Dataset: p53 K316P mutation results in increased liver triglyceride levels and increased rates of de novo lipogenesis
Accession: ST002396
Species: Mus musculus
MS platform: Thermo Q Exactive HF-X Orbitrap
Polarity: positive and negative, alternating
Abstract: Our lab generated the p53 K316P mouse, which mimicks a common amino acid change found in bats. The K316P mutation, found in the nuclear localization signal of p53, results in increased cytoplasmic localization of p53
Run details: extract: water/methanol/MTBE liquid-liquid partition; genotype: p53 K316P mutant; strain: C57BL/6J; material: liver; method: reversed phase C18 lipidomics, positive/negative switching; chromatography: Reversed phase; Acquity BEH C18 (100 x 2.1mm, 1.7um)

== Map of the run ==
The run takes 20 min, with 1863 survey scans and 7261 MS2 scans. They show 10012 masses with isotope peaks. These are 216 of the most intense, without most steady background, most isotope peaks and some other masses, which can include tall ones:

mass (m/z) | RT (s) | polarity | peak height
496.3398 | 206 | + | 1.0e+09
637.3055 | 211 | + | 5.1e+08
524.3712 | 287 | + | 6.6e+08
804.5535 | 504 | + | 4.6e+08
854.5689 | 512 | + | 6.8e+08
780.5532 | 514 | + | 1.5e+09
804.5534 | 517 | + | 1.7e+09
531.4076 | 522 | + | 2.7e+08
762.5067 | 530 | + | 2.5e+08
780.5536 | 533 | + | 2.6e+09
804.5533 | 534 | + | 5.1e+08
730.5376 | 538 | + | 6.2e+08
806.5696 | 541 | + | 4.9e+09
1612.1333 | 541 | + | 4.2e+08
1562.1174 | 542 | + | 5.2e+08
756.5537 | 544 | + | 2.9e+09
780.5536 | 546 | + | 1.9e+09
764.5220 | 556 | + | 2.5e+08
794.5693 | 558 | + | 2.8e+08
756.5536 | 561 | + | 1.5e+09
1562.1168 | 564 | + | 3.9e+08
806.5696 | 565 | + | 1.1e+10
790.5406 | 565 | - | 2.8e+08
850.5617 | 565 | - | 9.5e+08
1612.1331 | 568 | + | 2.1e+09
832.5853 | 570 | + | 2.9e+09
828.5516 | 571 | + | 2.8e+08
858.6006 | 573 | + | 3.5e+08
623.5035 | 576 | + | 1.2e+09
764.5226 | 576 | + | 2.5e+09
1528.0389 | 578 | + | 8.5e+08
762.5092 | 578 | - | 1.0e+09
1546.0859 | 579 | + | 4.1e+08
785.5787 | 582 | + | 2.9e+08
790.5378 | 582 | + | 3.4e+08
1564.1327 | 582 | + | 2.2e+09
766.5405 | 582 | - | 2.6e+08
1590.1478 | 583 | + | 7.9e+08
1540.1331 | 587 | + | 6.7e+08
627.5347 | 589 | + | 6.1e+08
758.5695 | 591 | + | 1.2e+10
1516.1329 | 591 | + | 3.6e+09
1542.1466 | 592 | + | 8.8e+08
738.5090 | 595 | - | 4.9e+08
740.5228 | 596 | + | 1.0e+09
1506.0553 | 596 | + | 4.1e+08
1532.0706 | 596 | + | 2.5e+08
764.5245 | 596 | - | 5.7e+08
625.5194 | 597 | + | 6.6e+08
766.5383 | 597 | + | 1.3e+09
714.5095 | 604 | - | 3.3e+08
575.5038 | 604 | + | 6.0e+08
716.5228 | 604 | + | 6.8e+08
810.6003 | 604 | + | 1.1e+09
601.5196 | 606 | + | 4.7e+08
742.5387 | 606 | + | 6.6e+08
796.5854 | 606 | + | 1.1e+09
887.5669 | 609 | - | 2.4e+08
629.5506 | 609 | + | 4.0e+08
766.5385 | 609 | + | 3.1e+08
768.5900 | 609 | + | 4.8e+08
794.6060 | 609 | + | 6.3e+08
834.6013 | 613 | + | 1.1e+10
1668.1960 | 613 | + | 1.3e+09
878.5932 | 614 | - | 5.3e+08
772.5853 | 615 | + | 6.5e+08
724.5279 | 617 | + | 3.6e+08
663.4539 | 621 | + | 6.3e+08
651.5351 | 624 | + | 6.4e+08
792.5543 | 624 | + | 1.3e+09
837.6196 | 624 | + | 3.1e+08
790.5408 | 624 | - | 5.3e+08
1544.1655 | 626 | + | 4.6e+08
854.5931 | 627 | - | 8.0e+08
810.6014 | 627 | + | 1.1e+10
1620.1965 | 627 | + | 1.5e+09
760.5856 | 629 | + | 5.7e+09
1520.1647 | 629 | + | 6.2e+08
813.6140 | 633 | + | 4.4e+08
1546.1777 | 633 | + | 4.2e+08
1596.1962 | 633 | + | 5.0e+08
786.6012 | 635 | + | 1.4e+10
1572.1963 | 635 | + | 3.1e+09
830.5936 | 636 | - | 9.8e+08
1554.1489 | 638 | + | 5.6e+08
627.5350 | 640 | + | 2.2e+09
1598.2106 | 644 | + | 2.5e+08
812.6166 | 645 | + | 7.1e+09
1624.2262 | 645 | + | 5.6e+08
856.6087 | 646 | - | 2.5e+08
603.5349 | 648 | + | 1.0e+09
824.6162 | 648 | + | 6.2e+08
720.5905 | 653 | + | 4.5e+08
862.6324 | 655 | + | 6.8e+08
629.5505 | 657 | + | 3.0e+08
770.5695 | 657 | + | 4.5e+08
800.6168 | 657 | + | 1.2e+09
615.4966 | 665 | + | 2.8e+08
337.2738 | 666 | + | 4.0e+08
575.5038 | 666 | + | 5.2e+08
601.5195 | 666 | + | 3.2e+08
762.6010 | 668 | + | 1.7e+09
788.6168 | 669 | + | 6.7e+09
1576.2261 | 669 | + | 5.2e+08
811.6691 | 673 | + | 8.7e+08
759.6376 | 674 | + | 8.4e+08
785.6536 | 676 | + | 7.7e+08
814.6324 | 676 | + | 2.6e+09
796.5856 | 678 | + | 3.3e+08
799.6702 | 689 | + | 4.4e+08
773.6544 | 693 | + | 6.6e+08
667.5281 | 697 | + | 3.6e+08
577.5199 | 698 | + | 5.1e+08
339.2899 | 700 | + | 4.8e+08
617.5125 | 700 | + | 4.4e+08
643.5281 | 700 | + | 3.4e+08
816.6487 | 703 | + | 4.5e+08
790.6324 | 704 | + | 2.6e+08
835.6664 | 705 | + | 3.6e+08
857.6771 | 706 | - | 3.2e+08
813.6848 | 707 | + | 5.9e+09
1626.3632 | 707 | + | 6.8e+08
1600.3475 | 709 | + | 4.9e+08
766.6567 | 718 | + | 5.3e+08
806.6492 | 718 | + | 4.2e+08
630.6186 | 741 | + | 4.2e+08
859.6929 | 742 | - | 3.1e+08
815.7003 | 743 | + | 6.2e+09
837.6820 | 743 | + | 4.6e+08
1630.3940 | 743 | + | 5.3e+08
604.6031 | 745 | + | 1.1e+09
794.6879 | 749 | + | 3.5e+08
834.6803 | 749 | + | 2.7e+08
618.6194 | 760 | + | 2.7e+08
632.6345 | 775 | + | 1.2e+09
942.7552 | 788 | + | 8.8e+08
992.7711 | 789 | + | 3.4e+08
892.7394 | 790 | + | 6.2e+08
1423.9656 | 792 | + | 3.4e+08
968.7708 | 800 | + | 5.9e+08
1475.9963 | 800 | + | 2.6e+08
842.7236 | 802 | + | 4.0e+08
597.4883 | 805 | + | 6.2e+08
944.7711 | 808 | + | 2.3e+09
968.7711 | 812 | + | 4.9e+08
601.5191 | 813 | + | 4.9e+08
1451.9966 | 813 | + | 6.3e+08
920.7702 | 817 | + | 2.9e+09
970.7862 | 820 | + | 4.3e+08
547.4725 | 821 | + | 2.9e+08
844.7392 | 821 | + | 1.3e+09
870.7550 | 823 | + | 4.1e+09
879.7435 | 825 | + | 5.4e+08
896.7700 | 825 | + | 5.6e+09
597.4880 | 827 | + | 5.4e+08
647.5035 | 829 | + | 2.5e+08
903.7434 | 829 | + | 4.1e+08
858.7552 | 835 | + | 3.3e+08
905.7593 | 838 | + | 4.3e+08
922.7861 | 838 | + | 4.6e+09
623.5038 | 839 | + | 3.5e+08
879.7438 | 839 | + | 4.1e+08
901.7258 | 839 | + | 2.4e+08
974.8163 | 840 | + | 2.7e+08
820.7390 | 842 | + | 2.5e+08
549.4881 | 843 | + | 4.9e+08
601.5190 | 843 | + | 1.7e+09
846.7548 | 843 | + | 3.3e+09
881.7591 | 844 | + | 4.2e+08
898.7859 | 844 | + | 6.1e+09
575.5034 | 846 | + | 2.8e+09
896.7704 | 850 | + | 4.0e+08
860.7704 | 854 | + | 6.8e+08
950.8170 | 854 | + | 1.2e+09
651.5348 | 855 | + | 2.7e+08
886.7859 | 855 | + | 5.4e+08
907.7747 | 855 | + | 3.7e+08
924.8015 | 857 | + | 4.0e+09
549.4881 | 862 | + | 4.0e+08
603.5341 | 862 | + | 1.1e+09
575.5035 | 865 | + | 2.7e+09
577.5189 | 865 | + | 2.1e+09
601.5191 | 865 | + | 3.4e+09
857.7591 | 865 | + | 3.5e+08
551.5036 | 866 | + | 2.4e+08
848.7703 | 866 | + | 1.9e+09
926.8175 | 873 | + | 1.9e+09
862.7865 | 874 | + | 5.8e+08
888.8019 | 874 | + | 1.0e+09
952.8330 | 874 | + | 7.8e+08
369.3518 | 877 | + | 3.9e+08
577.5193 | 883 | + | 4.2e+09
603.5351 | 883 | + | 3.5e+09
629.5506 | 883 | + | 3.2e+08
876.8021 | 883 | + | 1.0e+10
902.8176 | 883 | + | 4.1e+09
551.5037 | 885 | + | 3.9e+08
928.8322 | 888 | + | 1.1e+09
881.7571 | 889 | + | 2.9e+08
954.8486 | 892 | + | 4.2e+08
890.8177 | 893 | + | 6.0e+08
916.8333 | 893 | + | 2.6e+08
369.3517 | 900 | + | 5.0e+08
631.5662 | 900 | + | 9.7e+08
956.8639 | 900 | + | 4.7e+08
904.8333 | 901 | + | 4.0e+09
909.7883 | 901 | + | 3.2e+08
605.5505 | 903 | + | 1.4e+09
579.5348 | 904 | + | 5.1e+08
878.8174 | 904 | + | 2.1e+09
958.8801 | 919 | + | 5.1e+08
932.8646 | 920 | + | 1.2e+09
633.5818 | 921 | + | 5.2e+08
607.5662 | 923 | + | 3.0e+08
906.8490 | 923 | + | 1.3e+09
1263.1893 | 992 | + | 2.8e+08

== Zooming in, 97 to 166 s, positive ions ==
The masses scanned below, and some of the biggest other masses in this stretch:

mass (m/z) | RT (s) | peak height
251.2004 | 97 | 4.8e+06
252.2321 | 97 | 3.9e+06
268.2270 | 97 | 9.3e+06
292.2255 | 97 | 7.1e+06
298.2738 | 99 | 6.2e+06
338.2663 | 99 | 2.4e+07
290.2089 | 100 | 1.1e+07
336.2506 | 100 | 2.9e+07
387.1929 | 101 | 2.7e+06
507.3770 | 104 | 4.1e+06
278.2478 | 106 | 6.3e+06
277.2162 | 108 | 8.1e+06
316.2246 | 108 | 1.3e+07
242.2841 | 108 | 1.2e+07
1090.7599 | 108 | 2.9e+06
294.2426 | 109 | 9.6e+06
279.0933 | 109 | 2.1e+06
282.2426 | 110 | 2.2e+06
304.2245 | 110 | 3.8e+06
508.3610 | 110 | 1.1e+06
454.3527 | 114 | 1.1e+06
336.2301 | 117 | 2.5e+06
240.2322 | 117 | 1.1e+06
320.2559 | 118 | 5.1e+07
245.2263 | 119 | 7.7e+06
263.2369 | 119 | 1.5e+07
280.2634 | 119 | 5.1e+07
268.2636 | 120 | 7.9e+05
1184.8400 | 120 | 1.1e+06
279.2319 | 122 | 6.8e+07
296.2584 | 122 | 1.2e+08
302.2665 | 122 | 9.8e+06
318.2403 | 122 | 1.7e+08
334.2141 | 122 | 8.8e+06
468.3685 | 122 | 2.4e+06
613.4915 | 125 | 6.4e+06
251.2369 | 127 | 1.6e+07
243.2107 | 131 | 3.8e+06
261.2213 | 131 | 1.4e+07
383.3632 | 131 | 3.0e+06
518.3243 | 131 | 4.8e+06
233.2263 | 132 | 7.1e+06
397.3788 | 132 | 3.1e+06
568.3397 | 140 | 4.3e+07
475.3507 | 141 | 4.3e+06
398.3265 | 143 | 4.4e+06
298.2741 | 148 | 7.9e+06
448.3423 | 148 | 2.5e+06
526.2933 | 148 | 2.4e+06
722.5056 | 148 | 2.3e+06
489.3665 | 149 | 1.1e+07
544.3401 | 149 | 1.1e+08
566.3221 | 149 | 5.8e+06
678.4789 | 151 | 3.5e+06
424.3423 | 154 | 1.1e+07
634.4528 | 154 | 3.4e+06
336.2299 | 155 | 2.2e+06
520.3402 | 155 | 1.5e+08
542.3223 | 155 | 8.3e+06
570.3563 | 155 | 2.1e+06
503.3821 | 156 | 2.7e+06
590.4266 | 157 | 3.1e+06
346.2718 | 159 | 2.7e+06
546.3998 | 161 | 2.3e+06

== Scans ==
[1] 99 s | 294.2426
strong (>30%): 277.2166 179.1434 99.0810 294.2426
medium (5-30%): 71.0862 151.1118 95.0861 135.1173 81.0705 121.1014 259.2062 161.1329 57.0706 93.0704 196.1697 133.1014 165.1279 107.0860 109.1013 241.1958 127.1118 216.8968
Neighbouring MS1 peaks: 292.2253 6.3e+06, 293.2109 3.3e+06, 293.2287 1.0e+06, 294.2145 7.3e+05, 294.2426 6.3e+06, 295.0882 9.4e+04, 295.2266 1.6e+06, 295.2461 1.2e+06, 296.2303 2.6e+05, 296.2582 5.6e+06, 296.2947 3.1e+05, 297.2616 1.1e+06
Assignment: Ion formula C18H32NO2+; adduct and structure open. A better scan would help confirm this. Confidence 0.98.
Annotated peaks:
294.2426 precursor
277.2166 C18H29O2+ (NH3 lost)
259.2062 C18H27O+ (H2O + NH3 lost)
241.1958 C18H25+ (2 H2O + NH3 lost)
196.1697 C12H22NO+ (C6H10O lost)
179.1434 C12H19O+ (C6H13NO lost)
165.1279 C11H17O+ (C7H15NO lost)
161.1329 C12H17+ (C6H15NO2 lost)
151.1118 C10H15O+ (C8H17NO lost)
135.1173 C10H15+ (C8H17NO2 lost)
133.1014 C10H13+ (C8H19NO2 lost)
127.1118 C8H15O+ (C10H17NO lost)
121.1014 C9H13+ (C9H19NO2 lost)
109.1013 C8H13+ (C10H19NO2 lost)
107.0860 C8H11+ (C10H21NO2 lost)
99.0810 C6H11O+ (C12H21NO lost)
95.0861 C7H11+ (C11H21NO2 lost)
93.0704 C7H9+
81.0705 C6H9+
71.0862 C5H11+
57.0706 C4H9+

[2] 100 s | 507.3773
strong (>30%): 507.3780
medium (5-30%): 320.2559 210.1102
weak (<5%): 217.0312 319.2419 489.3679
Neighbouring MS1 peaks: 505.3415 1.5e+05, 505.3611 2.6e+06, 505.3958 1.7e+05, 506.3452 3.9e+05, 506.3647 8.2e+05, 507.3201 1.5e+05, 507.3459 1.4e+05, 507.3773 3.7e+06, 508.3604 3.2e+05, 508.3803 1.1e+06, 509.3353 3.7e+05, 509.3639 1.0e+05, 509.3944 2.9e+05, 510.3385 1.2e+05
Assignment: Tentative composition C27H52N2NaO5+. Another ion of the same compound would help confirm this. Confidence 0.83.
Annotated peaks:
507.3780 precursor
320.2559 C18H35NNaO2+ (C9H17NO3 lost)
210.1102 C9H17NNaO3+

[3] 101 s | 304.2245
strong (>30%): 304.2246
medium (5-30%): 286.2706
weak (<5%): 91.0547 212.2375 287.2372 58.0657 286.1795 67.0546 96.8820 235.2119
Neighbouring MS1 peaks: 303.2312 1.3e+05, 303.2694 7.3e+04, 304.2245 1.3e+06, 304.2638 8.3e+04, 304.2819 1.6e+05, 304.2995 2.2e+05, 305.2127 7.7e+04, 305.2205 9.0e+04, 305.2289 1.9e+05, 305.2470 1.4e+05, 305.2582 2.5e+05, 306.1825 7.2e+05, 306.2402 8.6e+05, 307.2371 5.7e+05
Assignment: Ion formula C17H31NNaO2+; adduct and structure open. Another ion of the same compound would help confirm this. Confidence 0.93.
Annotated peaks:
304.2246 precursor
212.2375 C14H30N+ (C3HNaO2 lost)
91.0547 C7H7+
67.0546 C5H7+
58.0657 C3H8N+

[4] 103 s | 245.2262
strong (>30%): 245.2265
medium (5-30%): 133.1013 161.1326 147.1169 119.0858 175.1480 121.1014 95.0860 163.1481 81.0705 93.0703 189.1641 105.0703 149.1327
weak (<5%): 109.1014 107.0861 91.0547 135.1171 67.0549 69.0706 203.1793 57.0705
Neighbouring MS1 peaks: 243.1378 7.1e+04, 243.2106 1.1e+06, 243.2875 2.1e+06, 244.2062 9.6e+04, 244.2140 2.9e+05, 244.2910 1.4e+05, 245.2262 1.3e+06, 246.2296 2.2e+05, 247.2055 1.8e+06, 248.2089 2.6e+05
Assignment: Ion formula C18H29+; adduct and structure open. Confidence 1.00.
Annotated peaks:
245.2265 precursor
203.1793 C15H23+ (C3H6 lost)
189.1641 C14H21+ (C4H8 lost)
175.1480 C13H19+ (C5H10 lost)
163.1481 C12H19+ (C6H10 lost)
161.1326 C12H17+ (C6H12 lost)
149.1327 C11H17+ (C7H12 lost)
147.1169 C11H15+ (C7H14 lost)
135.1171 C10H15+ (C8H14 lost)
133.1013 C10H13+ (C8H16 lost)
121.1014 C9H13+ (C9H16 lost)
119.0858 C9H11+ (C9H18 lost)
109.1014 C8H13+ (C10H16 lost)
107.0861 C8H11+ (C10H18 lost)
105.0703 C8H9+ (C10H20 lost)
95.0860 C7H11+ (C11H18 lost)
93.0703 C7H9+ (C11H20 lost)
91.0547 C7H7+ (C11H22 lost)
81.0705 C6H9+ (C12H20 lost)
69.0706 C5H9+ (C13H20 lost)
67.0549 C5H7+ (C13H22 lost)
57.0705 C4H9+ (C14H20 lost)

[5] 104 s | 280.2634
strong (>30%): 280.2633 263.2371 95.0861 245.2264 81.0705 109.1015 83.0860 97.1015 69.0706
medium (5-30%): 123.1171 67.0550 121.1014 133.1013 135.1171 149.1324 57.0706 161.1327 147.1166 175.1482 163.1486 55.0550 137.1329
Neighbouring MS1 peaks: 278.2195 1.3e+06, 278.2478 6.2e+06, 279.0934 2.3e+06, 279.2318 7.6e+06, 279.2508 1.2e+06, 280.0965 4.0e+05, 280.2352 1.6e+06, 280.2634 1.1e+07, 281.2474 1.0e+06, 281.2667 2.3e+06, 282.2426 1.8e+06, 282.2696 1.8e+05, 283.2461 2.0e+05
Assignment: Ion formula C18H34NO+; adduct and structure open. Confidence 1.00.
Annotated peaks:
280.2633 precursor
263.2371 C18H31O+ (NH3 lost)
245.2264 C18H29+ (H2O + NH3 lost)
163.1486 C12H19+ (C6H15NO lost)
149.1324 C11H17+ (C7H17NO lost)
147.1166 C11H15+
137.1329 C10H17+ (C8H17NO lost)
135.1171 C10H15+ (C8H19NO lost)
133.1013 C10H13+
123.1171 C9H15+ (C9H19NO lost)
121.1014 C9H13+ (C9H21NO lost)
109.1015 C8H13+ (C10H21NO lost)
97.1015 C7H13+ (C11H21NO lost)
95.0861 C7H11+ (C11H23NO lost)
83.0860 C6H11+ (C12H23NO lost)
81.0705 C6H9+ (C12H25NO lost)
69.0706 C5H9+
67.0550 C5H7+
57.0706 C4H9+
55.0550 C4H7+

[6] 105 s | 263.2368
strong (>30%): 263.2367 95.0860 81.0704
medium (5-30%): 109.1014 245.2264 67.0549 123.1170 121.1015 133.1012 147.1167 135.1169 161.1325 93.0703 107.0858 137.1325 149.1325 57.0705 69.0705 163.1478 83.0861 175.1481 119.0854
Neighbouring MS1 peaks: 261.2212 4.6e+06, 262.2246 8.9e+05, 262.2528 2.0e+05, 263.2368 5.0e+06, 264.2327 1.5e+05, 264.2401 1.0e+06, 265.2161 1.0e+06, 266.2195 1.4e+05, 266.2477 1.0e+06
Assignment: Ion formula C18H31O+; adduct and structure open. Confidence 1.00. Class: Fatty Acyls.
Annotated peaks:
263.2367 precursor
245.2264 C18H29+ (H2O lost)
175.1481 C13H19+ (C5H12O lost)
163.1478 C12H19+ (C6H12O lost)
161.1325 C12H17+ (C6H14O lost)
149.1325 C11H17+ (C7H14O lost)
147.1167 C11H15+ (C7H16O lost)
137.1325 C10H17+ (C8H14O lost)
135.1169 C10H15+ (C8H16O lost)
133.1012 C10H13+ (C8H18O lost)
123.1170 C9H15+ (C9H16O lost)
121.1015 C9H13+ (C9H18O lost)
119.0854 C9H11+ (C9H20O lost)
109.1014 C8H13+ (C10H18O lost)
107.0858 C8H11+ (C10H20O lost)
95.0860 C7H11+ (C11H20O lost)
93.0703 C7H9+ (C11H22O lost)
83.0861 C6H11+ (C12H20O lost)
81.0704 C6H9+ (C12H22O lost)
69.0705 C5H9+ (C13H22O lost)
67.0549 C5H7+ (C13H24O lost)
57.0705 C4H9+

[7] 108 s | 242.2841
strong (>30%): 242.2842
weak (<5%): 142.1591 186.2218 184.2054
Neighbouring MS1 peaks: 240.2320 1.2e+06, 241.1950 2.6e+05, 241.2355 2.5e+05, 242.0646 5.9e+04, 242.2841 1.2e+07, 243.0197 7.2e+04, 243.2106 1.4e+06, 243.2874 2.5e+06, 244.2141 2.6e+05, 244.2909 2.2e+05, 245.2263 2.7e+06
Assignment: [M]+ of C16H36N; probably Tetrabutylammonium, CCCC[N+](CCCC)(CCCC)CCCC or a near isomer. Confidence 0.88.
Possible structures for C16H36N [M]+ (probability):
48% Tetrabutylammonium, CCCC[N+](CCCC)(CCCC)CCCC
52% none of these
Annotated peaks:
242.2842 precursor
186.2218 C12H28N+ (C4H8 lost)
142.1591 C9H20N+ (C7H16 lost)

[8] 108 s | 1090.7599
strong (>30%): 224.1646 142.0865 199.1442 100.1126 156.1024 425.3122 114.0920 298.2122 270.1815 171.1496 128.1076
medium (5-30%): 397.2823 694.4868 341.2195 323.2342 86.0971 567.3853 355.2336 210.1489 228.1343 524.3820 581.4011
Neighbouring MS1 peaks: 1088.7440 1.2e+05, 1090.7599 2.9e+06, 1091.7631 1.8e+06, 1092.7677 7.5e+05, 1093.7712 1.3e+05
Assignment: C55H100N11O11+; most likely C55H99N11O11 as [M+H]+. No structure assigned. Confidence 0.78.
Possible structures for C55H99N11O11 [M+H]+ (probability):
17% CCC1NC(=O)CN(C)C(=O)C(C(C)C)N(C)C(=O)C(CC(C)C)N(C)C(=O)C(CC(C)C)N(C)C(=O)C(C)NC(=O)C(C)NC(=O)C(CC(C)C)N(C)C(=O)C(C(C)C)NC(=O)C(CC(C)C)N(C)C(=O)CN(C)C1=O
83% none of these
Annotated peaks:
323.2342 C18H31N2O3+
270.1815 C13H24N3O3+
228.1343 C10H18N3O3+
224.1646 C13H22NO2+
210.1489 C12H20NO2+
199.1442 C10H19N2O2+
171.1496 C9H19N2O+
156.1024 C8H14NO2+
142.0865 C7H12NO2+
128.1076 C7H14NO+
114.0920 C6H12NO+
100.1126 C6H14N+
86.0971 C5H12N+

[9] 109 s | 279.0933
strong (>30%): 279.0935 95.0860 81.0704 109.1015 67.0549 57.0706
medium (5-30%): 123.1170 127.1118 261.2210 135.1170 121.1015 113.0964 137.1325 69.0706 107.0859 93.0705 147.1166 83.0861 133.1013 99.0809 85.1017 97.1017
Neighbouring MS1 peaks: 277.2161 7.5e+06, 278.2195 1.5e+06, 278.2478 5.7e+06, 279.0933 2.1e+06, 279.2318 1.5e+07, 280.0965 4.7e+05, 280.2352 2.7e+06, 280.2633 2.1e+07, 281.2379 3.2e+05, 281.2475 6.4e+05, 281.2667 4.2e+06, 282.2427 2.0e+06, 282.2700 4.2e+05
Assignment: Ion formula C18H16OP+; adduct and structure open. The spectrum may be mixed.

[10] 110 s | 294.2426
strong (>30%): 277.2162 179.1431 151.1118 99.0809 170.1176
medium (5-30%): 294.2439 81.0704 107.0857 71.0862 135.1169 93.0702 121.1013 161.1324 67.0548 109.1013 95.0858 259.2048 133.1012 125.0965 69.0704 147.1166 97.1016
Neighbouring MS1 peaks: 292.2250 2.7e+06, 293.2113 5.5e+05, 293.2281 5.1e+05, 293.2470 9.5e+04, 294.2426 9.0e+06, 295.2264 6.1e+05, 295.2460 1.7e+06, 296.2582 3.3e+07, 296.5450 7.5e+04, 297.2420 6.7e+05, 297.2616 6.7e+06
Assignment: Ion formula C18H32NO2+; adduct and structure open. Confidence 1.00.
Annotated peaks:
294.2439 precursor
277.2162 C18H29O2+ (NH3 lost)
179.1431 C12H19O+ (C6H13NO lost)
170.1176 C9H16NO2+ (C9H16 lost)
161.1324 C12H17+ (C6H15NO2 lost)
151.1118 C10H15O+ (C8H17NO lost)
147.1166 C11H15+ (C7H17NO2 lost)
135.1169 C10H15+ (C8H17NO2 lost)
133.1012 C10H13+ (C8H19NO2 lost)
125.0965 C8H13O+ (C10H19NO lost)
121.1013 C9H13+ (C9H19NO2 lost)
109.1013 C8H13+ (C10H19NO2 lost)
107.0857 C8H11+ (C10H21NO2 lost)
99.0809 C6H11O+ (C12H21NO lost)
97.1016 C7H13+ (C11H19NO2 lost)
95.0858 C7H11+ (C11H21NO2 lost)
93.0702 C7H9+
81.0704 C6H9+
71.0862 C5H11+
69.0704 C5H9+
67.0548 C5H7+

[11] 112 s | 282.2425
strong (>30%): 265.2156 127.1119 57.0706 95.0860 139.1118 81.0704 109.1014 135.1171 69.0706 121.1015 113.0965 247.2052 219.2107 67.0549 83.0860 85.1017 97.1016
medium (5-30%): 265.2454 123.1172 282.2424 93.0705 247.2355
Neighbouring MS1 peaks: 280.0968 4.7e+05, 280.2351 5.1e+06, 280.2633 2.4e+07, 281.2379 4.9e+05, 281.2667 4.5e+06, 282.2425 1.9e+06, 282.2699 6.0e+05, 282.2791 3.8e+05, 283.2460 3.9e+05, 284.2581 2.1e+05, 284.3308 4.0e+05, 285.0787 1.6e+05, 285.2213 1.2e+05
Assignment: Ion formula C17H32NO2+; adduct and structure open. Confidence 0.95.
Annotated peaks:
282.2424 precursor
219.2107 C16H27+ (CH5NO2 lost)
139.1118 C9H15O+ (C8H17NO lost)
135.1171 C10H15+ (C7H17NO2 lost)
127.1119 C8H15O+ (C9H17NO lost)
123.1172 C9H15+ (C8H17NO2 lost)
121.1015 C9H13+ (C8H19NO2 lost)
113.0965 C7H13O+ (C10H19NO lost)
109.1014 C8H13+ (C9H19NO2 lost)
97.1016 C7H13+ (C10H19NO2 lost)
95.0860 C7H11+ (C10H21NO2 lost)
93.0705 C7H9+ (C10H23NO2 lost)
85.1017 C6H13+ (C11H19NO2 lost)
83.0860 C6H11+ (C11H21NO2 lost)
81.0704 C6H9+
69.0706 C5H9+
67.0549 C5H7+
57.0706 C4H9+

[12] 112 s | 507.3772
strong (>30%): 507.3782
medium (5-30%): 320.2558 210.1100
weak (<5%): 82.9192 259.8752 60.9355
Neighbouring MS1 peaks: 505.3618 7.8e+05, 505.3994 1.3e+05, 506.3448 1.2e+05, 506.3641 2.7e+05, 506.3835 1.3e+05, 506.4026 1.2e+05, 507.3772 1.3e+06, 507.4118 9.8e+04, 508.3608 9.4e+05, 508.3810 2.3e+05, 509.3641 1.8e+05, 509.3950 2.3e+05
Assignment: Tentative composition C27H52N2NaO5+. Another ion of the same compound would help confirm this. Confidence 0.85.
Annotated peaks:
507.3782 precursor
320.2558 C18H35NNaO2+ (C9H17NO3 lost)
210.1100 C9H17NNaO3+

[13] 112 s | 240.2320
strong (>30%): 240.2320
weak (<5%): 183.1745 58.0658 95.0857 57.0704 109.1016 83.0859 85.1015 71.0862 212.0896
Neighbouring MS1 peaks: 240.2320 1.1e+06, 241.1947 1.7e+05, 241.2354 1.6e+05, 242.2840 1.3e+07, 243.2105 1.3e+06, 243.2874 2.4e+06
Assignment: Ion formula C15H30NO+; adduct and structure open. Confidence 1.00.
Annotated peaks:
240.2320 precursor
183.1745 C12H23O+ (C3H7N lost)
109.1016 C8H13+ (C7H17NO lost)
95.0857 C7H11+ (C8H19NO lost)
85.1015 C6H13+ (C9H17NO lost)
83.0859 C6H11+ (C9H19NO lost)
71.0862 C5H11+ (C10H19NO lost)
58.0658 C3H8N+ (C12H22O lost)
57.0704 C4H9+ (C11H21NO lost)

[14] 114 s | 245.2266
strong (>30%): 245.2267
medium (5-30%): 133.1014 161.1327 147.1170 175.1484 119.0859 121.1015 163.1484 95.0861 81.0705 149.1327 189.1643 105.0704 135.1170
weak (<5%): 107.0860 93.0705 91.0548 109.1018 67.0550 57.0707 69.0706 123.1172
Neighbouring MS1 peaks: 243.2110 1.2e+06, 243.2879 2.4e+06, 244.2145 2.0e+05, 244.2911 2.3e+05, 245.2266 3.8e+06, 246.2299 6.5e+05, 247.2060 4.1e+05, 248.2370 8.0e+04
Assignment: Ion formula C18H29+; adduct and structure open. Confidence 1.00.
Annotated peaks:
245.2267 precursor
189.1643 C14H21+ (C4H8 lost)
175.1484 C13H19+ (C5H10 lost)
163.1484 C12H19+ (C6H10 lost)
161.1327 C12H17+ (C6H12 lost)
149.1327 C11H17+ (C7H12 lost)
147.1170 C11H15+ (C7H14 lost)
135.1170 C10H15+ (C8H14 lost)
133.1014 C10H13+ (C8H16 lost)
123.1172 C9H15+ (C9H14 lost)
121.1015 C9H13+ (C9H16 lost)
119.0859 C9H11+ (C9H18 lost)
109.1018 C8H13+ (C10H16 lost)
107.0860 C8H11+ (C10H18 lost)
105.0704 C8H9+ (C10H20 lost)
95.0861 C7H11+ (C11H18 lost)
93.0705 C7H9+ (C11H20 lost)
91.0548 C7H7+ (C11H22 lost)
81.0705 C6H9+ (C12H20 lost)
69.0706 C5H9+ (C13H20 lost)
67.0550 C5H7+ (C13H22 lost)
57.0707 C4H9+ (C14H20 lost)

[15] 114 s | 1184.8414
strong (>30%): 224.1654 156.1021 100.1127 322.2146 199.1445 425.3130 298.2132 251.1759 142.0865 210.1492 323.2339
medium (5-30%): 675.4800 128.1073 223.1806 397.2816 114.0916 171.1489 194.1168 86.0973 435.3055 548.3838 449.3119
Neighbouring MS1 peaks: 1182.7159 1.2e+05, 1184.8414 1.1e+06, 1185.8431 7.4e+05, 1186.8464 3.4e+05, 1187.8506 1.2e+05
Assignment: Ion formula C62H110N11O11+; adduct and structure open. Confidence 0.92.
Annotated peaks:
323.2339 C18H31N2O3+
322.2146 C17H28N3O3+
298.2132 C15H28N3O3+
251.1759 C14H23N2O2+
224.1654 C13H22NO2+
223.1806 C13H23N2O+
210.1492 C12H20NO2+
199.1445 C10H19N2O2+
194.1168 C9H14N4O+•
171.1489 C9H19N2O+
156.1021 C8H14NO2+
142.0865 C7H12NO2+
128.1073 C7H14NO+
114.0916 C6H12NO+
100.1127 C6H14N+
86.0973 C5H12N+

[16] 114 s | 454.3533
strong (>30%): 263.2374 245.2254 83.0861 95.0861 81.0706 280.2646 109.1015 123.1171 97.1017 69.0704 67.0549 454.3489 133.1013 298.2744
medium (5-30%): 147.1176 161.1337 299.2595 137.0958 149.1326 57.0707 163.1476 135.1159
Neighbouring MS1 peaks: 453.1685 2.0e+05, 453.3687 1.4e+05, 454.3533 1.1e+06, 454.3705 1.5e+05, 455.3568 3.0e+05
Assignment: C26H48NO5+; most likely C26H47NO5 as [M+H]+. No structure assigned. Confidence 0.88.
Annotated peaks:
454.3489 precursor
299.2595 C18H35O3+ (C8H13NO2 lost)
298.2744 C18H36NO2+ (C8H12O3 lost)
280.2646 C18H34NO+ (C8H14O4 lost)
263.2374 C18H31O+ (C8H17NO4 lost)
161.1337 C12H17+
149.1326 C11H17+
147.1176 C11H15+
137.0958 C9H13O+
133.1013 C10H13+
123.1171 C9H15+
109.1015 C8H13+
97.1017 C7H13+
95.0861 C7H11+
83.0861 C6H11+
81.0706 C6H9+
69.0704 C5H9+
67.0549 C5H7+
57.0707 C4H9+

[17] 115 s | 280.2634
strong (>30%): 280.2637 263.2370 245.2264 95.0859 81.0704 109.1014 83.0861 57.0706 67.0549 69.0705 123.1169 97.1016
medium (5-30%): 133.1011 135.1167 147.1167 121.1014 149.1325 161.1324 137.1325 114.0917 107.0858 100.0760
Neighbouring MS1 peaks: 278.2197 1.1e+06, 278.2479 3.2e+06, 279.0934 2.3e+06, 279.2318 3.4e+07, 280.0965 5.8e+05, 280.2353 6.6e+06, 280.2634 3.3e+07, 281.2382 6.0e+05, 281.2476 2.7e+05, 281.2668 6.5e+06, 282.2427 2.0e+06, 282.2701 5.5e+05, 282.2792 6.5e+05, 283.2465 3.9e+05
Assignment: Ion formula C18H34NO+; adduct and structure open. Confidence 1.00.
Annotated peaks:
280.2637 precursor
263.2370 C18H31O+ (NH3 lost)
245.2264 C18H29+ (H2O + NH3 lost)
149.1325 C11H17+ (C7H17NO lost)
147.1167 C11H15+
137.1325 C10H17+ (C8H17NO lost)
135.1167 C10H15+ (C8H19NO lost)
133.1011 C10H13+
123.1169 C9H15+ (C9H19NO lost)
121.1014 C9H13+ (C9H21NO lost)
114.0917 C6H12NO+ (C12H22 lost)
109.1014 C8H13+ (C10H21NO lost)
107.0858 C8H11+ (C10H23NO lost)
100.0760 C5H10NO+ (C13H24 lost)
97.1016 C7H13+ (C11H21NO lost)
95.0859 C7H11+ (C11H23NO lost)
83.0861 C6H11+ (C12H23NO lost)
81.0704 C6H9+ (C12H25NO lost)
69.0705 C5H9+
67.0549 C5H7+
57.0706 C4H9+

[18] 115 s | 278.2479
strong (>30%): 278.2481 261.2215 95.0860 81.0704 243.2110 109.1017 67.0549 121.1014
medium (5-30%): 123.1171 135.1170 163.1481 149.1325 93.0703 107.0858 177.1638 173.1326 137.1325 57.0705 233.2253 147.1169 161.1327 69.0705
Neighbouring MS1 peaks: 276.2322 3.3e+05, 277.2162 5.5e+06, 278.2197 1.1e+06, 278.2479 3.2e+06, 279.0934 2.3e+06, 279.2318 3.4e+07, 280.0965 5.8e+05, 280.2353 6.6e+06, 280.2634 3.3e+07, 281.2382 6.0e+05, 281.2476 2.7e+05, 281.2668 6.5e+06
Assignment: Ion formula C18H32NO+; adduct and structure open. Confidence 0.96.
Annotated peaks:
278.2481 precursor
261.2215 C18H29O+ (NH3 lost)
243.2110 C18H27+ (H2O + NH3 lost)
177.1638 C13H21+ (C5H11NO lost)
163.1481 C12H19+ (C6H13NO lost)
161.1327 C12H17+ (C6H15NO lost)
149.1325 C11H17+ (C7H15NO lost)
147.1169 C11H15+ (C7H17NO lost)
137.1325 C10H17+ (C8H15NO lost)
135.1170 C10H15+ (C8H17NO lost)
123.1171 C9H15+ (C9H17NO lost)
121.1014 C9H13+ (C9H19NO lost)
109.1017 C8H13+ (C10H19NO lost)
107.0858 C8H11+ (C10H21NO lost)
95.0860 C7H11+ (C11H21NO lost)
93.0703 C7H9+ (C11H23NO lost)
81.0704 C6H9+ (C12H23NO lost)
69.0705 C5H9+
67.0549 C5H7+
57.0705 C4H9+

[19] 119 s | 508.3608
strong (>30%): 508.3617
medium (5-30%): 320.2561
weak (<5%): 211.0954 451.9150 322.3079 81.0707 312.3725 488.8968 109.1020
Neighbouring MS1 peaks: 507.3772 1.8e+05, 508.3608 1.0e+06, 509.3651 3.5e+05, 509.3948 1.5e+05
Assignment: Tentative composition C27H51NNaO6+. Confidence 0.50.
Annotated peaks:
508.3617 precursor
322.3079 C19H41NNaO+ (C8H10O5 lost)
320.2561 C18H35NNaO2+ (C9H16O4 lost)
211.0954 C9H16NaO4+
109.1020 C8H13+
81.0707 C6H9+

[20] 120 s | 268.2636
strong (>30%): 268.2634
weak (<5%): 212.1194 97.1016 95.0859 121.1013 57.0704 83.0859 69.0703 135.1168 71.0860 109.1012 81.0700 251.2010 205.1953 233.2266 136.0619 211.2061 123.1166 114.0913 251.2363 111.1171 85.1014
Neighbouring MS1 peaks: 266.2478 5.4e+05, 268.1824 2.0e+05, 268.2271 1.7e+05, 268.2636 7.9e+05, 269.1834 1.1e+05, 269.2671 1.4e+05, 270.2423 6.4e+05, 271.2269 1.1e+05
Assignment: Ion formula C17H34NO+; adduct and structure open. Confidence 0.98.
Annotated peaks:
268.2634 precursor
233.2266 C17H29+ (H2O + NH3 lost)
211.2061 C14H27O+ (C3H7N lost)
205.1953 C15H25+
135.1168 C10H15+
123.1166 C9H15+ (C8H19NO lost)
121.1013 C9H13+
114.0913 C6H12NO+ (C11H22 lost)
111.1171 C8H15+ (C9H19NO lost)
109.1012 C8H13+ (C9H21NO lost)
97.1016 C7H13+ (C10H21NO lost)
95.0859 C7H11+ (C10H23NO lost)
85.1014 C6H13+ (C11H21NO lost)
83.0859 C6H11+ (C11H23NO lost)
81.0700 C6H9+ (C11H25NO lost)
71.0860 C5H11+ (C12H23NO lost)
69.0703 C5H9+ (C12H25NO lost)
57.0704 C4H9+

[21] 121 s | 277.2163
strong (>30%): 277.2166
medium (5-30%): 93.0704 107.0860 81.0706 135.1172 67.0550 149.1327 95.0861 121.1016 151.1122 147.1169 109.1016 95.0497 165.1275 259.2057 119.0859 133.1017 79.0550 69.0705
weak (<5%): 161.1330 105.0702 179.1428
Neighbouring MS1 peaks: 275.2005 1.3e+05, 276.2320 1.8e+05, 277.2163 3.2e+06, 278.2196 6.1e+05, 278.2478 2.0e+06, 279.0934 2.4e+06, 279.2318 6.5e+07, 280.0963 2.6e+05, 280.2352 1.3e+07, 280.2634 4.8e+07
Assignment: This mass peaks at the same time as that of scan 1, and together they fit one molecule, C18H31NO2, as [M+H]+ there and [M+H-NH3]+ here. So this ion is probably C18H29O2+.
Annotated peaks:
277.2166 precursor
259.2057 C18H27O+ (H2O lost)
179.1428 C12H19O+ (C6H10O lost)
165.1275 C11H17O+ (C7H12O lost)
161.1330 C12H17+ (C6H12O2 lost)
151.1122 C10H15O+ (C8H14O lost)
149.1327 C11H17+ (C7H12O2 lost)
147.1169 C11H15+ (C7H14O2 lost)
135.1172 C10H15+ (C8H14O2 lost)
133.1017 C10H13+ (C8H16O2 lost)
121.1016 C9H13+ (C9H16O2 lost)
119.0859 C9H11+ (C9H18O2 lost)
109.1016 C8H13+ (C10H16O2 lost)
107.0860 C8H11+ (C10H18O2 lost)
105.0702 C8H9+ (C10H20O2 lost)
95.0861 C7H11+ (C11H18O2 lost)
95.0497 C6H7O+ (C12H22O lost)
93.0704 C7H9+ (C11H20O2 lost)
81.0706 C6H9+ (C12H20O2 lost)
79.0550 C6H7+ (C12H22O2 lost)
69.0705 C5H9+
67.0550 C5H7+

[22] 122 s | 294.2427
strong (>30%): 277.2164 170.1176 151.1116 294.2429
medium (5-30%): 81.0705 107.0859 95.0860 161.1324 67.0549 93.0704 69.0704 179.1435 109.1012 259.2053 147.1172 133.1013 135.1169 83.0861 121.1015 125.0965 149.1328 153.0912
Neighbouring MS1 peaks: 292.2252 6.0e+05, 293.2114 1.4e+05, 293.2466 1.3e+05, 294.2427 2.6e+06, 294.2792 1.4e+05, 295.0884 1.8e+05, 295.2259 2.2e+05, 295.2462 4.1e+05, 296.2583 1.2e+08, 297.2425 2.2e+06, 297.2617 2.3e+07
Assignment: Ion formula C18H32NO2+; adduct and structure open. Confidence 0.98.
Annotated peaks:
294.2429 precursor
277.2164 C18H29O2+ (NH3 lost)
179.1435 C12H19O+ (C6H13NO lost)
170.1176 C9H16NO2+ (C9H16 lost)
161.1324 C12H17+ (C6H15NO2 lost)
153.0912 C9H13O2+ (C9H19N lost)
151.1116 C10H15O+ (C8H17NO lost)
149.1328 C11H17+ (C7H15NO2 lost)
147.1172 C11H15+ (C7H17NO2 lost)
135.1169 C10H15+ (C8H17NO2 lost)
133.1013 C10H13+ (C8H19NO2 lost)
125.0965 C8H13O+ (C10H19NO lost)
121.1015 C9H13+ (C9H19NO2 lost)
109.1012 C8H13+ (C10H19NO2 lost)
107.0859 C8H11+ (C10H21NO2 lost)
95.0860 C7H11+ (C11H21NO2 lost)
93.0704 C7H9+
83.0861 C6H11+
81.0705 C6H9+
69.0704 C5H9+
67.0549 C5H7+

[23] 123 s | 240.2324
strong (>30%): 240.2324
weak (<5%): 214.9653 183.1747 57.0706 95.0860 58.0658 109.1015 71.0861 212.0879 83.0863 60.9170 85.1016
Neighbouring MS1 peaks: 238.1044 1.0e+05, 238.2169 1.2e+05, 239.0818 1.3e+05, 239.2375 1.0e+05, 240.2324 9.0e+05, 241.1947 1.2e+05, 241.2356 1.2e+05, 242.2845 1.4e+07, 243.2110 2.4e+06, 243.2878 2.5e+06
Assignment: Ion formula C15H30NO+; adduct and structure open. Confidence 1.00.
Possible structures (probability):
15% Lauric isopropanolamide, CCCCCCCCCCCC(=O)NCC(C)O as [M+H-H2O]+
4% N-cyclopropyldodecanamide, CCCCCCCCCCCC(=O)NC1CC1 as [M+H]+
4% N-(3-hydroxypropyl)dodecanamide, CCCCCCCCCCCC(=O)NCCCO as [M+H-H2O]+
77% none of these
Annotated peaks:
240.2324 precursor
183.1747 C12H23O+ (C3H7N lost)
109.1015 C8H13+ (C7H17NO lost)
95.0860 C7H11+ (C8H19NO lost)
85.1016 C6H13+ (C9H17NO lost)
83.0863 C6H11+ (C9H19NO lost)
71.0861 C5H11+ (C10H19NO lost)
58.0658 C3H8N+ (C12H22O lost)
57.0706 C4H9+ (C11H21NO lost)

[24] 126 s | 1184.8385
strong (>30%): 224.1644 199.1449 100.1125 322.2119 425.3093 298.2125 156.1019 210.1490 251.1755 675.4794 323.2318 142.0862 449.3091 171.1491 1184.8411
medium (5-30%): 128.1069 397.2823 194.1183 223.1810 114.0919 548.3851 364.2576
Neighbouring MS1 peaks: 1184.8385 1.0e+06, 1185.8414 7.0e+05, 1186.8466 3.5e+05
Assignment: Tentatively CC=CCC(C)C=C1C(=O)NC(CC)C(=O)N(C)CC(=O)N(C)C(CC(C)C)C(=O)NC(C(C)C)C(=O)N(C)C(CC(C)C)C(=O)NC(C)C(=O)NC(C)C(=O)N(C)C(CC(C)C)C(=O)N(C)C(CC(C)C)C(=O)N(C)C(C(C)C)C(=O)N1C or a related isomer (C62H109N11O11, [M+H]+). Confidence 0.52.
Possible structures (probability):
21% CC=CCC(C)C=C1C(=O)NC(CC)C(=O)N(C)CC(=O)N(C)C(CC(C)C)C(=O)NC(C(C)C)C(=O)N(C)C(CC(C)C)C(=O)NC(C)C(=O)NC(C)C(=O)N(C)C(CC(C)C)C(=O)N(C)C(CC(C)C)C(=O)N(C)C(C(C)C)C(=O)N1C as [M+H]+
5% CC=CCC(C)C1CC(C)C2C(=O)N(C)C1C(=O)NC(CC)C(=O)N(C)CC(=O)N(C)C(CC(C)C)C(=O)NC(C(C)C)C(=O)N(C)C(CC(C)C)C(=O)NC(C)C(=O)NC(C)C(=O)N(C)C(CC(C)C)C(=O)N(C)C(CC(C)C)C(=O)N2C as [M+H]+
3% Isocyclosporin A, CC=CCC(C)C1OC(=O)C(C(C)C)N(C)C(=O)C(CC(C)C)N(C)C(=O)C(CC(C)C)N(C)C(=O)C(C)NC(=O)C(C)NC(=O)C(CC(C)C)N(C)C(=O)C(C(C)C)NC(=O)C(CC(C)C)N(C)C(=O)CN(C)C(=O)C(CC)NC(=O)C1NC as [M+H-H2O]+
71% none of these
Annotated peaks:
1184.8411 precursor
323.2318 C14H27N8O+
322.2119 C13H24N9O+
251.1755 C14H23N2O2+
224.1644 C13H22NO2+
223.1810 C13H23N2O+
210.1490 C12H20NO2+
199.1449 C10H19N2O2+
194.1183 C11H16NO2+
171.1491 C9H19N2O+
156.1019 C8H14NO2+
142.0862 C7H12NO2+
128.1069 C7H14NO+
114.0919 C6H12NO+
100.1125 C6H14N+

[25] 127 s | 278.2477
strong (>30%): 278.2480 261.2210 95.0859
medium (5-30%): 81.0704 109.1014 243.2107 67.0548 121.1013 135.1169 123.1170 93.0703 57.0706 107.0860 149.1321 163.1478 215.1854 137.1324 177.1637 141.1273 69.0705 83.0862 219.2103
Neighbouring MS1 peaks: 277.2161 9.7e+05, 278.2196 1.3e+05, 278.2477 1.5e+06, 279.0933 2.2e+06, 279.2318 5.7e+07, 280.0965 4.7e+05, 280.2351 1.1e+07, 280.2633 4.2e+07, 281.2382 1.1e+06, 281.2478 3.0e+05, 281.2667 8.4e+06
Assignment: Ion formula C18H32NO+; adduct and structure open. Confidence 0.96.
Annotated peaks:
278.2480 precursor
243.2107 C18H27+ (H2O + NH3 lost)
177.1637 C13H21+ (C5H11NO lost)
163.1478 C12H19+ (C6H13NO lost)
149.1321 C11H17+ (C7H15NO lost)
141.1273 C9H17O+ (C9H15N lost)
137.1324 C10H17+ (C8H15NO lost)
135.1169 C10H15+ (C8H17NO lost)
123.1170 C9H15+ (C9H17NO lost)
121.1013 C9H13+ (C9H19NO lost)
109.1014 C8H13+ (C10H19NO lost)
107.0860 C8H11+ (C10H21NO lost)
95.0859 C7H11+ (C11H21NO lost)
93.0703 C7H9+ (C11H23NO lost)
83.0862 C6H11+ (C12H21NO lost)
81.0704 C6H9+ (C12H23NO lost)
69.0705 C5H9+
67.0548 C5H7+
57.0706 C4H9+

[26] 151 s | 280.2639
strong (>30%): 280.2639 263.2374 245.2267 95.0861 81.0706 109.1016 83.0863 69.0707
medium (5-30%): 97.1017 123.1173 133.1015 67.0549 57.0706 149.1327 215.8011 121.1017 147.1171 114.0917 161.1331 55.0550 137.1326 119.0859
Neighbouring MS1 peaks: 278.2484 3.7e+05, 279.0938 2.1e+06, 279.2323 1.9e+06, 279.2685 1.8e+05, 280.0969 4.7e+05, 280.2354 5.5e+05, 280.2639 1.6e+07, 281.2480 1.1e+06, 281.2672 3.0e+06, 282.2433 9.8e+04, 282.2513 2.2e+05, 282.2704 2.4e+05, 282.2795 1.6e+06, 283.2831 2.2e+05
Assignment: Ion formula C18H34NO+; adduct and structure open. Confidence 1.00.
Annotated peaks:
280.2639 precursor
263.2374 C18H31O+ (NH3 lost)
245.2267 C18H29+ (H2O + NH3 lost)
149.1327 C11H17+ (C7H17NO lost)
147.1171 C11H15+
137.1326 C10H17+ (C8H17NO lost)
133.1015 C10H13+
123.1173 C9H15+ (C9H19NO lost)
121.1017 C9H13+ (C9H21NO lost)
119.0859 C9H11+
114.0917 C6H12NO+ (C12H22 lost)
109.1016 C8H13+ (C10H21NO lost)
97.1017 C7H13+ (C11H21NO lost)
95.0861 C7H11+ (C11H23NO lost)
83.0863 C6H11+ (C12H23NO lost)
81.0706 C6H9+ (C12H25NO lost)
69.0707 C5H9+
67.0549 C5H7+
57.0706 C4H9+
55.0550 C4H7+

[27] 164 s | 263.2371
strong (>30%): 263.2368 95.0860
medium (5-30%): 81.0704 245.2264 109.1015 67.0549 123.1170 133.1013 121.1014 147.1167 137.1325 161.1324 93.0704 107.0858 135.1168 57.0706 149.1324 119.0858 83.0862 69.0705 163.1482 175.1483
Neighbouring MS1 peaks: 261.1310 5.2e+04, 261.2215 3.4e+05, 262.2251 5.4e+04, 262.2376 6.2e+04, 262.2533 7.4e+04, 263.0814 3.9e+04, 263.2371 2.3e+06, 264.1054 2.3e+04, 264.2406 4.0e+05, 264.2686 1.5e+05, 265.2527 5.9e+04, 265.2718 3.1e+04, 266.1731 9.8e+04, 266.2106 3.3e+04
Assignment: Ion formula C18H31O+; adduct and structure open. Confidence 1.00.
Annotated peaks:
263.2368 precursor
245.2264 C18H29+ (H2O lost)
175.1483 C13H19+ (C5H12O lost)
163.1482 C12H19+ (C6H12O lost)
161.1324 C12H17+ (C6H14O lost)
149.1324 C11H17+ (C7H14O lost)
147.1167 C11H15+ (C7H16O lost)
137.1325 C10H17+ (C8H14O lost)
135.1168 C10H15+ (C8H16O lost)
133.1013 C10H13+ (C8H18O lost)
123.1170 C9H15+ (C9H16O lost)
121.1014 C9H13+ (C9H18O lost)
119.0858 C9H11+ (C9H20O lost)
109.1015 C8H13+ (C10H18O lost)
107.0858 C8H11+ (C10H20O lost)
95.0860 C7H11+ (C11H20O lost)
93.0704 C7H9+ (C11H22O lost)
83.0862 C6H11+ (C12H20O lost)
81.0704 C6H9+ (C12H22O lost)
69.0705 C5H9+ (C13H22O lost)
67.0549 C5H7+ (C13H24O lost)
57.0706 C4H9+

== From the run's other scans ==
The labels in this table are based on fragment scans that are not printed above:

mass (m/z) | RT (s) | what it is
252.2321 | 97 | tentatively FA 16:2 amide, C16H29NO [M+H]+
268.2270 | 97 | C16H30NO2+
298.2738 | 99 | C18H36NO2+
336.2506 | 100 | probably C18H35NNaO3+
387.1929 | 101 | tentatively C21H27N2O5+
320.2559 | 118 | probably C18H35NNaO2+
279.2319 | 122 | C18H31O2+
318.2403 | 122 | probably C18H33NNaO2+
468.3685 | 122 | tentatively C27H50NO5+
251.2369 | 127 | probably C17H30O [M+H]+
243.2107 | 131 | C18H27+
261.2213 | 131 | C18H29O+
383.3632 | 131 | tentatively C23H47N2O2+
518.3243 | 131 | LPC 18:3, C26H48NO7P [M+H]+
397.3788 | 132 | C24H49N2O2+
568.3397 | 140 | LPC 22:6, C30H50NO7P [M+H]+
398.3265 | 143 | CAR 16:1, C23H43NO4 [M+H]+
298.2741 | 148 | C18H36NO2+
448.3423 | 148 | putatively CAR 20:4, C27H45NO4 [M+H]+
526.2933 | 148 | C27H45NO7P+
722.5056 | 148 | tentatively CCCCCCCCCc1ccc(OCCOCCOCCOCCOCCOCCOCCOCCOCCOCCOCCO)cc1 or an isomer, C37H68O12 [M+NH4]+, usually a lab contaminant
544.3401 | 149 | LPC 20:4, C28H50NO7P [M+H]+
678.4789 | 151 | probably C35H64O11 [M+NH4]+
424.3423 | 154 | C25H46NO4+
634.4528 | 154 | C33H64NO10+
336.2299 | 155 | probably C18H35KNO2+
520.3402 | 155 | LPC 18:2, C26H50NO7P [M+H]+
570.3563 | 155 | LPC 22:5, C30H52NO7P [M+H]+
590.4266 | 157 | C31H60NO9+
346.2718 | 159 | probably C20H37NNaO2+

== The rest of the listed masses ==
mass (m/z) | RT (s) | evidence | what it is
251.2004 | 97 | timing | probably [M+H-NH3]+ of the molecule that gives 268.2270 (C16H29NO2)
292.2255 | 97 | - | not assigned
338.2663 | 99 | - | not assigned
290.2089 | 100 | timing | probably [M+Na]+ of the molecule that gives 268.2270 (C16H29NO2)
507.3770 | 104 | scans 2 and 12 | tentatively C27H52N2NaO5+
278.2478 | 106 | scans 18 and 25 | C18H32NO+
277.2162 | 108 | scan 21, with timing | probably [M+H-NH3]+ of the molecule that gives 294.2426 (C18H31NO2)
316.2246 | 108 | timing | probably [M+Na]+ of the molecule that gives 294.2426 (C18H31NO2)
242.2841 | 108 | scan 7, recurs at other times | likely Tetrabutylammonium or an isomer, C16H36N [M]+, usually a lab contaminant (perhaps background, or a peak's tail)
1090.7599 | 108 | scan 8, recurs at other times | probably C55H99N11O11 [M+H]+ (perhaps background, or a peak's tail)
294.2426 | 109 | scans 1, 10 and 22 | probably C18H32NO2+, which with 316.2246 and 277.2162 fits [M+H]+ of C18H31NO2
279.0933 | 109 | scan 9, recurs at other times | probably C18H16OP+ (the spectrum may be mixed) (perhaps background, or a peak's tail)
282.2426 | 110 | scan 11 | C17H32NO2+
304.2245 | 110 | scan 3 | probably C17H31NNaO2+
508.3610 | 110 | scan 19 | tentatively C27H51NNaO6+
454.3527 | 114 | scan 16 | probably C26H47NO5 [M+H]+
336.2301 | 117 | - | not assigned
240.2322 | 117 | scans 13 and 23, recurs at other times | C15H30NO+ (perhaps background, or a peak's tail)
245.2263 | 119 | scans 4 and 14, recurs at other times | C18H29+ (perhaps background, or a peak's tail)
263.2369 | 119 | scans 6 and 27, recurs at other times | C18H31O+ (perhaps background, or a peak's tail)
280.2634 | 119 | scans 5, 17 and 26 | C18H34NO+
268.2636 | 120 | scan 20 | C17H34NO+
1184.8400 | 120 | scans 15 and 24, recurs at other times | tentatively CC=CCC(C)C=C1C(=O)NC(CC)C(=O)N(C)CC(=O)N(C)C(CC(C)C)C(=O)NC(C(C)C)C(=O)N(C)C(CC(C)C)C(=O)NC(C)C(=O)NC(C)C(=O)N(C)C(CC(C)C)C(=O)N(C)C(CC(C)C)C(=O)N(C)C(C(C)C)C(=O)N1C or an isomer, C62H109N11O11 [M+H]+ (perhaps background, or a peak's tail)
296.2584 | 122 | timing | probably [M+H]+ of the molecule that gives 318.2403 (C18H33NO2)
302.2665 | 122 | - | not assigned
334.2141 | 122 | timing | probably [M+K]+ of the molecule that gives 318.2403 (C18H33NO2)
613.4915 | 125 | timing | probably [2M+Na]+ of the molecule that gives 318.2403 (C18H33NO2)
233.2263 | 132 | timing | probably [M+H-H2O]+ of the molecule that gives 251.2369 (C17H30O)
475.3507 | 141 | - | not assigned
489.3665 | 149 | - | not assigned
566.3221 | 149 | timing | probably [M+Na]+ of the molecule that gives 544.3401 (LPC 20:4)
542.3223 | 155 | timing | probably [M+Na]+ of the molecule that gives 520.3402 (LPC 18:2)
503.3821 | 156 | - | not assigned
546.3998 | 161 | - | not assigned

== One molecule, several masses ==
- At 97 s, 3 masses probably come from one molecule, C16H29NO2: 268.2270 [M+H]+, 290.2089 [M+Na]+ and 251.2004 [M+H-NH3]+.
- At 109 s, 3 masses probably come from one molecule, C18H31NO2: 294.2426 [M+H]+, 316.2246 [M+Na]+ and 277.2162 [M+H-NH3]+.
- At 122 s, 4 masses probably come from one molecule, C18H33NO2: 318.2403 [M+Na]+, 296.2584 [M+H]+, 334.2141 [M+K]+ and 613.4915 [2M+Na]+.
- At 127 s, 2 masses probably come from one molecule, C17H30O: 251.2369 [M+H]+ and 233.2263 [M+H-H2O]+.
- At 149 s, 2 masses probably come from one molecule, LPC 20:4 (C28H50NO7P): 544.3401 [M+H]+ and 566.3221 [M+Na]+.
- At 155 s, 2 masses probably come from one molecule, LPC 18:2 (C26H50NO7P): 520.3402 [M+H]+ and 542.3223 [M+Na]+.